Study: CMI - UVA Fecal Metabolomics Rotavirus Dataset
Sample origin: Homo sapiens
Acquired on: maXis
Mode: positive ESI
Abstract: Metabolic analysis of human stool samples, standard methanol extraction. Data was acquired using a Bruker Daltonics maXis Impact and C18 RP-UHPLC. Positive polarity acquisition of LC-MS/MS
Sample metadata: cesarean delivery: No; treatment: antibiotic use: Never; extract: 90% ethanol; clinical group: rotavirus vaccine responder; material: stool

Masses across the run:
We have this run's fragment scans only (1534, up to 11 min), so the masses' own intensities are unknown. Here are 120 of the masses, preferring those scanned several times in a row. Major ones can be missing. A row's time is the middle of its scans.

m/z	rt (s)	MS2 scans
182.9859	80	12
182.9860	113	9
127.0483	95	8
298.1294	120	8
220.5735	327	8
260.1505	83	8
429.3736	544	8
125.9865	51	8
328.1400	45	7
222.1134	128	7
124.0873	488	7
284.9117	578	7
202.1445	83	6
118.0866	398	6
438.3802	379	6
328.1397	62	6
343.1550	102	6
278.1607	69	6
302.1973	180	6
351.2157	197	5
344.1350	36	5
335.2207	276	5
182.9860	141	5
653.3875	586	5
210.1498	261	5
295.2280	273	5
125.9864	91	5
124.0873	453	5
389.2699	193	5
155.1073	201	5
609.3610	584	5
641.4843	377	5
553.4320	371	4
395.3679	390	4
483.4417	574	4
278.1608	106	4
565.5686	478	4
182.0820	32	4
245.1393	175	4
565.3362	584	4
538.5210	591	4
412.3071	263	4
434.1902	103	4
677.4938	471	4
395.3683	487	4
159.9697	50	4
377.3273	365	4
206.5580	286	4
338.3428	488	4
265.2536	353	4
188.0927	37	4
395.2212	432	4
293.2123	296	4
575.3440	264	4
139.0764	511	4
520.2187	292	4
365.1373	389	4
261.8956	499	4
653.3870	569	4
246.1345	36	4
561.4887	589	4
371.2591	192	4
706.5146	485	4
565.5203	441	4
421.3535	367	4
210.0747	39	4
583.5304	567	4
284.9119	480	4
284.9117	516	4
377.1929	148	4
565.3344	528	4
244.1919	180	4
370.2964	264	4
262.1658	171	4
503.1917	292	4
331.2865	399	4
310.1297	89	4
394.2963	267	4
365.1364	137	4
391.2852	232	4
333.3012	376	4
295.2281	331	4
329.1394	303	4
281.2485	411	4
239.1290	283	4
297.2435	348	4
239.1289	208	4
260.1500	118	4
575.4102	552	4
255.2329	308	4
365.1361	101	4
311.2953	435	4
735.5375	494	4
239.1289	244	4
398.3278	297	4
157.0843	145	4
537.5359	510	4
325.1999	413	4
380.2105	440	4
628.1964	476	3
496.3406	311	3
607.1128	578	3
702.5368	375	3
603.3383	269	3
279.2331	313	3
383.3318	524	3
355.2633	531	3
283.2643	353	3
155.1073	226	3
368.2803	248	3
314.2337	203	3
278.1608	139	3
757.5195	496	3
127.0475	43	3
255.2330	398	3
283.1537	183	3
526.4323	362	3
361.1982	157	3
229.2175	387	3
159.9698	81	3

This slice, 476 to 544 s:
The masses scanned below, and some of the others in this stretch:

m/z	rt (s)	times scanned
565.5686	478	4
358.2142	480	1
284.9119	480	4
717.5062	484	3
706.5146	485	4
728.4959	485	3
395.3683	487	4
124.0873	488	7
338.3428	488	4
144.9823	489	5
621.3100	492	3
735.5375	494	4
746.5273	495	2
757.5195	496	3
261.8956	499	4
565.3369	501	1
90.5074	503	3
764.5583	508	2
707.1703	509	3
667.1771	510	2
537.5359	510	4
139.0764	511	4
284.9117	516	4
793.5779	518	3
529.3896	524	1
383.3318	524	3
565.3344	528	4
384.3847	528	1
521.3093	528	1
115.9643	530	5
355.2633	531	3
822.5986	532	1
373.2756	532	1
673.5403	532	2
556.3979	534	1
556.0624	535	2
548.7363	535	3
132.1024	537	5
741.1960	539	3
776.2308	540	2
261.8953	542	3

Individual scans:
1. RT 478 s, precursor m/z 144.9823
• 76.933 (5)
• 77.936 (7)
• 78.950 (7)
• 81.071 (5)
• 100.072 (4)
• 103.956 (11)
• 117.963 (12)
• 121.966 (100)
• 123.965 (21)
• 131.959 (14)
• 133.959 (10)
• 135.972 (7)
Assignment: Likely inorganic or metal-containing ion. Estimated probability 0.80.

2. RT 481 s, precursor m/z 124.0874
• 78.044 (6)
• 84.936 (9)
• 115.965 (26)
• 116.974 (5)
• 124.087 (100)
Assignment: Best ion formula, uncertain: C6H10N3+. A better scan would help confirm this.

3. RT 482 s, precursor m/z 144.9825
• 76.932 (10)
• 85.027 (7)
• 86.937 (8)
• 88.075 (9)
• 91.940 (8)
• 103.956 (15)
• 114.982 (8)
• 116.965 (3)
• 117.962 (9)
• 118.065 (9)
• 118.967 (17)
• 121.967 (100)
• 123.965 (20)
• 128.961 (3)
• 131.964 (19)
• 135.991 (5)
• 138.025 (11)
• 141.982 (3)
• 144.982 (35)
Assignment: Likely inorganic or metal-containing ion. Estimated probability 0.80.

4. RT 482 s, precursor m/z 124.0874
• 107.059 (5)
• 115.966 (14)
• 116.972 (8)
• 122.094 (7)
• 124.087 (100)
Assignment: C6H10N3+; most likely C6H9N3 as [M+H]+. No structure assigned.

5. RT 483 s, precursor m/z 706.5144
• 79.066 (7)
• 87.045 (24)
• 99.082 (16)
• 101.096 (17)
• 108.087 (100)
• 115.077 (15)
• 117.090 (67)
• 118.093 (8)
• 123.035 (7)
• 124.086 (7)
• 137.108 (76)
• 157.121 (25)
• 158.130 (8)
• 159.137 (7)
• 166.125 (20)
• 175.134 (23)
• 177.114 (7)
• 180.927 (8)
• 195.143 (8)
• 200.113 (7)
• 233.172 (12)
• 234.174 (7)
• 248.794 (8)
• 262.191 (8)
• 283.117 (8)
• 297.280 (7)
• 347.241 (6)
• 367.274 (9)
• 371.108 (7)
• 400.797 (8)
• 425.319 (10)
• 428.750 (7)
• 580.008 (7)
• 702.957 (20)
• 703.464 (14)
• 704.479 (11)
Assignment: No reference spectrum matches. No confident formula. Low-mass fragments fit 137.108 C8H13N2+, 87.045 C4H7O2+.

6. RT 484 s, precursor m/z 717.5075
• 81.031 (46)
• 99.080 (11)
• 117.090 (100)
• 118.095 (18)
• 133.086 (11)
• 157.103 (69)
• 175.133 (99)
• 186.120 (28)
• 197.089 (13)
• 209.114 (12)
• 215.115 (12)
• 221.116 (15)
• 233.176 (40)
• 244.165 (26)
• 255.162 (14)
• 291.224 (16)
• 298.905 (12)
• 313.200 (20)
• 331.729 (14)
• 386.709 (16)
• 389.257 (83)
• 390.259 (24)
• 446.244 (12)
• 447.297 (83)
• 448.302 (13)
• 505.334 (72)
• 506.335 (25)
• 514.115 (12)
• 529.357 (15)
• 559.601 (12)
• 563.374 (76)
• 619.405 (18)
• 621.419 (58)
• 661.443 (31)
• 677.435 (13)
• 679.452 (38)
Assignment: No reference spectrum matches. No confident formula. Mass differences fit C4H8 to 661.443. Low-mass fragments fit 133.086 C6H13O3+.

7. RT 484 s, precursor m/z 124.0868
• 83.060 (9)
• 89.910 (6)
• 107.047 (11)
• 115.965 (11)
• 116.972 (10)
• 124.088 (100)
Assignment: The ion is C6H10N3+. A better scan would help confirm this.

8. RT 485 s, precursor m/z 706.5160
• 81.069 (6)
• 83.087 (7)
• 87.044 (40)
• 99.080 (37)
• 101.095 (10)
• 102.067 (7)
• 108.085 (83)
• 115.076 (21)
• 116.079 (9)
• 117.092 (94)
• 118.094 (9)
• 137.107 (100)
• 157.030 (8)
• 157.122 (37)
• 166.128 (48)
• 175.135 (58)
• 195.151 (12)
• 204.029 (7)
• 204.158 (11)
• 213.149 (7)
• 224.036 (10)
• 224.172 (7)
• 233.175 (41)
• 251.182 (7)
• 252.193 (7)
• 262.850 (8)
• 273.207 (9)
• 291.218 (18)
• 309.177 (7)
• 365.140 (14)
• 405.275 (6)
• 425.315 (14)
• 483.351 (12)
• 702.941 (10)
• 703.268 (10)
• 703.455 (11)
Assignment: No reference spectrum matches. No confident formula. Low-mass fragments fit 137.107 C8H13N2+, 117.092 C6H13O2+, 115.076 C6H11O2+, 87.044 C4H7O2+, 81.069 C6H9+.

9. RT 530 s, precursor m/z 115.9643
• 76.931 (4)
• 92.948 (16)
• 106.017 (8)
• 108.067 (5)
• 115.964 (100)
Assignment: Likely inorganic or metal-containing ion. A better scan would help confirm this. Estimated probability 0.78.

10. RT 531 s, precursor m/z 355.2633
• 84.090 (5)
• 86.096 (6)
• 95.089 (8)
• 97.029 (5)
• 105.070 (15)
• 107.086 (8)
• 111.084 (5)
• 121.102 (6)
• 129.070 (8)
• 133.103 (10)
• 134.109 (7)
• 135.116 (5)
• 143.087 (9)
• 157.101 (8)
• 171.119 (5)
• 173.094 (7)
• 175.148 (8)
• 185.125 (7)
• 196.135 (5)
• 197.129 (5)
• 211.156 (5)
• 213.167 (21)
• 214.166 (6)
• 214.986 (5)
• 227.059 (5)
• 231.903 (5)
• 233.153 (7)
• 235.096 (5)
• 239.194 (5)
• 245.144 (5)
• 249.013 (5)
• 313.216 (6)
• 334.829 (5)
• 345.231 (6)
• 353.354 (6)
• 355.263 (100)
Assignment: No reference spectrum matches. No confident formula. Mass differences fit C3H6 to 313.216. Low-mass fragments fit 157.101 C12H13+, 143.087 C11H11+, 129.070 C10H9+, 121.102 C9H13+, 107.086 C8H11+, 105.070 C8H9+, 97.029 C5H5O2+, 86.096 C5H12N+. Often a marker: 86.096 (leucine or isoleucine immonium); isomers are possible.

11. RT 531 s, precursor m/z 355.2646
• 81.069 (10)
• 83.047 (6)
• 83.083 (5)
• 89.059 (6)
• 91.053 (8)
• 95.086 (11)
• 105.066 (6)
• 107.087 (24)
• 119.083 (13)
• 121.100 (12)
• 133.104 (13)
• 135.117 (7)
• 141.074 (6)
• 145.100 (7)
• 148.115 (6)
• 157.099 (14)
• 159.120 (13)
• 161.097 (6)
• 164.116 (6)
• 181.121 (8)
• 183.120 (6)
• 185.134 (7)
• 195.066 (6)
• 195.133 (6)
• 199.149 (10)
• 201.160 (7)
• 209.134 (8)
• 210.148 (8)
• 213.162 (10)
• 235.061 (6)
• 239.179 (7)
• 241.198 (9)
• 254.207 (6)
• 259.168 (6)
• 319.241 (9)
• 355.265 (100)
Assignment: Best ion formula, uncertain: C24H35O2+.

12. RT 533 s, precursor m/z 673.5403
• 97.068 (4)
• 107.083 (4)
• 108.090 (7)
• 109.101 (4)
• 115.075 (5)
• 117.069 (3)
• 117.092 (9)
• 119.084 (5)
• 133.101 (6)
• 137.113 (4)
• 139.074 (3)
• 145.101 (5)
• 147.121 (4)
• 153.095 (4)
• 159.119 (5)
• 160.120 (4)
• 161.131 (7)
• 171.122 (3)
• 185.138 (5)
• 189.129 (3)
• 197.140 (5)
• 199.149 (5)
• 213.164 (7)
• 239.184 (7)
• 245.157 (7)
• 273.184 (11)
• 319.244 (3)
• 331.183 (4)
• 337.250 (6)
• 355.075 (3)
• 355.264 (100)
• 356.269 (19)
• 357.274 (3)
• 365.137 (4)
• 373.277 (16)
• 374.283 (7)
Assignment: [M+H]+ of C42H72O6; a weak lead is CCCCCCCCC=CCCCCCCCC(=O)OC1CCC2(C)C(C1)CC(O)C1C2CC(O)C2(C)C(C(C)CCC(=O)O)CCC12 or something close to it. A better scan would help confirm this. Estimated probability 0.69.
Peak assignments: 109.101 C8H13+; 117.092 C6H13O2+; 133.101 C10H13+; 145.101 C11H13+; 199.149 C15H19+; 213.164 C16H21+; 355.264 C24H35O2+
Structure candidates for C42H72O6 [M+H]+, most likely first: CCCCCCCCC=CCCCCCCCC(=O)OC1CCC2(C)C(C1)CC(O)C1C2CC(O)C2(C)C(C(C)CCC(=O)O)CCC12 (15%); something else (85%)

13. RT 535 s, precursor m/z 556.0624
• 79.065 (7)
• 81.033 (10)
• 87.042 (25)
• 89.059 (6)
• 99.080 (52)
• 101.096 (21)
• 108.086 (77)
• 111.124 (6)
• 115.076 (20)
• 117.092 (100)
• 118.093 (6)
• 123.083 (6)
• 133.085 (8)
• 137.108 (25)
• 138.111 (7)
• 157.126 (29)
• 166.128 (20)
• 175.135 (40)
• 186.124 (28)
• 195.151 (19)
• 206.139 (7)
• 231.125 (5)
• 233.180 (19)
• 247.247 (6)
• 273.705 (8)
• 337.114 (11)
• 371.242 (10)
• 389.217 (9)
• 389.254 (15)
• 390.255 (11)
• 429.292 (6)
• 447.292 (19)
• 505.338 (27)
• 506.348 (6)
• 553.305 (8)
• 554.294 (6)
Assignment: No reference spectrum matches. No confident formula. Low-mass fragments fit 137.108 C8H13N2+, 117.092 C6H13O2+, 115.076 C6H11O2+, 89.059 C4H9O2+.

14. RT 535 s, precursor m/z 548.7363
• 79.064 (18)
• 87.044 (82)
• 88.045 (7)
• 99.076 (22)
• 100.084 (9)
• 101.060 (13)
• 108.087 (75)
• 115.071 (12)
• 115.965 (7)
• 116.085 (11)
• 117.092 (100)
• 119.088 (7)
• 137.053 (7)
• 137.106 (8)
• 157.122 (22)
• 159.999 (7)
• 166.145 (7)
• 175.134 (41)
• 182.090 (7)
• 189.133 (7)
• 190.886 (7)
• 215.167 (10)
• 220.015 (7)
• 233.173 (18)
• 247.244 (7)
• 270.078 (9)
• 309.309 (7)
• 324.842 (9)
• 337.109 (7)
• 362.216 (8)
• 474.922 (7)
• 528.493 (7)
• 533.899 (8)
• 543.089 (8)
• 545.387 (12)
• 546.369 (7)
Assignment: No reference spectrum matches. No confident formula. Low-mass fragments fit 101.060 C5H9O2+, 87.044 C4H7O2+.

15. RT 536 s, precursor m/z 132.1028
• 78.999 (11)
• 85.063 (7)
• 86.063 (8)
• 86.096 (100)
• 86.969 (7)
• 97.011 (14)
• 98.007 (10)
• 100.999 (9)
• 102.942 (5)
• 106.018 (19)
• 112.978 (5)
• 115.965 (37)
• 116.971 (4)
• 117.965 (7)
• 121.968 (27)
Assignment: The ion is C6H14NO2+. A better scan would help confirm this.

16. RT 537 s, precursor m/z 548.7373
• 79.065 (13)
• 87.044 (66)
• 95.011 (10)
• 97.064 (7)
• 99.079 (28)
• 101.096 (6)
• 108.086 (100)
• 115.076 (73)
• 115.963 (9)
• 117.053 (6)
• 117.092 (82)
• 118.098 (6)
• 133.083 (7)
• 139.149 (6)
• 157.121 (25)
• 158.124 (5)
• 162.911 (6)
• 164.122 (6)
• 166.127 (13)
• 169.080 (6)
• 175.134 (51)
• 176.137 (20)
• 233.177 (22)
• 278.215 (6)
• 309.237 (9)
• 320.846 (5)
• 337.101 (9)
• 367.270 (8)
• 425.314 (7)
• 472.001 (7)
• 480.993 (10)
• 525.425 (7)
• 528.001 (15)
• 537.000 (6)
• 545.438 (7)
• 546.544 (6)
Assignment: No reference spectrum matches. No confident formula. Low-mass fragments fit 139.149 C10H19+, 118.098 C4H12N3O+, 117.092 C6H13O2+, 115.076 C6H11O2+, 101.096 C6H13O+, 87.044 C4H7O2+.

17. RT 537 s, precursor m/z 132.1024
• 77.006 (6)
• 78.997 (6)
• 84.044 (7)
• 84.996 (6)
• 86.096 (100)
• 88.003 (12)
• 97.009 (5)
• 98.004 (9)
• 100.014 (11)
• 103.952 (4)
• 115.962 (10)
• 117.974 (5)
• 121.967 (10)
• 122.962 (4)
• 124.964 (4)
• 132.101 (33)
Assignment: [M+H]+ of C6H13NO2; a weak lead is Leucine, CC(C)CC(N)C(=O)O or something close to it. Estimated probability 0.64. Likely class: Carboxylic acids and derivatives. A better scan would help confirm this.
Peak assignments: 84.044 C4H6NO+; 86.096 C5H12N+ loss of CH2O2; 132.101 precursor

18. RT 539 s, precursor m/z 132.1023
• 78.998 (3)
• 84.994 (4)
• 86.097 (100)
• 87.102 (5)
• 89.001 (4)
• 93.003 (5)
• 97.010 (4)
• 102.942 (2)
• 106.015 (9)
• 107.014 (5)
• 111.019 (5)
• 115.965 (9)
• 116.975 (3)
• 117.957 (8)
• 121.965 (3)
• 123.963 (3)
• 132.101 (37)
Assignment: [M+H]+ of C6H13NO2; a weak lead is Leucine, CC(C)CC(N)C(=O)O or something close to it. Estimated probability 0.51.
Peak assignments: 86.097 C5H12N+ loss of CH2O2; 132.101 precursor

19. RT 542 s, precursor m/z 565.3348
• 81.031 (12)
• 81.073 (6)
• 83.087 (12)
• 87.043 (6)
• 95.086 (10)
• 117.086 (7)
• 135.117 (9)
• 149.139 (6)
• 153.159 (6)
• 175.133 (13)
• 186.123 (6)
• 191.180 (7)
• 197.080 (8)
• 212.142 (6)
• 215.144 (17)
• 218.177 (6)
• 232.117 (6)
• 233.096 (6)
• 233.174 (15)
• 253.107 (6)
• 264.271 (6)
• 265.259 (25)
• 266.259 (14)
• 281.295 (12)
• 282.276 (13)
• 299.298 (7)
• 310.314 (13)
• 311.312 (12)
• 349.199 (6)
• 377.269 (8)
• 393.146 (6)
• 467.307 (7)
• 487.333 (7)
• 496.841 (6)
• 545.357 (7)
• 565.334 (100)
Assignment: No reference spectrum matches. No confident formula. Low-mass fragments fit 135.117 C10H15+, 95.086 C7H11+.

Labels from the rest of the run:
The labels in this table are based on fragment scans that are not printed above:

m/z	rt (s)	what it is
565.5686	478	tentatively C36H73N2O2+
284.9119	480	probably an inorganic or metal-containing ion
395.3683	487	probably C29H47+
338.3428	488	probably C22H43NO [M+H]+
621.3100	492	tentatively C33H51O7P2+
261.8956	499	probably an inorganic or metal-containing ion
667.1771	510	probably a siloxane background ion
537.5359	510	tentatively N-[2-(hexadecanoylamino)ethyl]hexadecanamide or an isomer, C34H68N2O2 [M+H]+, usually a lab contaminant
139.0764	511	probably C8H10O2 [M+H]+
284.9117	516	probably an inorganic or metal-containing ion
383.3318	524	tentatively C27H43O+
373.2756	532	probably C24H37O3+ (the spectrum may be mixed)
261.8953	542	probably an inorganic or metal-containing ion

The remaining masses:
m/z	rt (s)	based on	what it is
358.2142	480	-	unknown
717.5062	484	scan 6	unknown
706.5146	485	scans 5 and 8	unknown
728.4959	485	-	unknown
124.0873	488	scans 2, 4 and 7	probably C6H9N3 [M+H]+
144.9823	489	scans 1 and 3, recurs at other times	probably an inorganic or metal-containing ion (perhaps background, or a peak's tail)
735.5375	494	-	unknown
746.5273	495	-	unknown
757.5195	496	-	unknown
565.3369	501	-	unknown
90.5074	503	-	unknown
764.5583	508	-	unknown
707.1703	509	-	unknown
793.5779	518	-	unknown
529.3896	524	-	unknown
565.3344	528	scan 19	unknown
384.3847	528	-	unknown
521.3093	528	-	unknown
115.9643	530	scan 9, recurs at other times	probably an inorganic or metal-containing ion (perhaps background, or a peak's tail)
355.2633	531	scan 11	tentatively C24H35O2+
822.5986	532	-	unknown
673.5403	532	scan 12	tentatively CCCCCCCCC=CCCCCCCCC(=O)OC1CCC2(C)C(C1)CC(O)C1C2CC(O)C2(C)C(C(C)CCC(=O)O)CCC12 or an isomer, C42H72O6 [M+H]+
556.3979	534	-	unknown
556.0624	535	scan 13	unknown
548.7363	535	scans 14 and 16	unknown
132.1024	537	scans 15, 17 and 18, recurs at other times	tentatively Leucine or an isomer, C6H13NO2 [M+H]+ (perhaps background, or a peak's tail)
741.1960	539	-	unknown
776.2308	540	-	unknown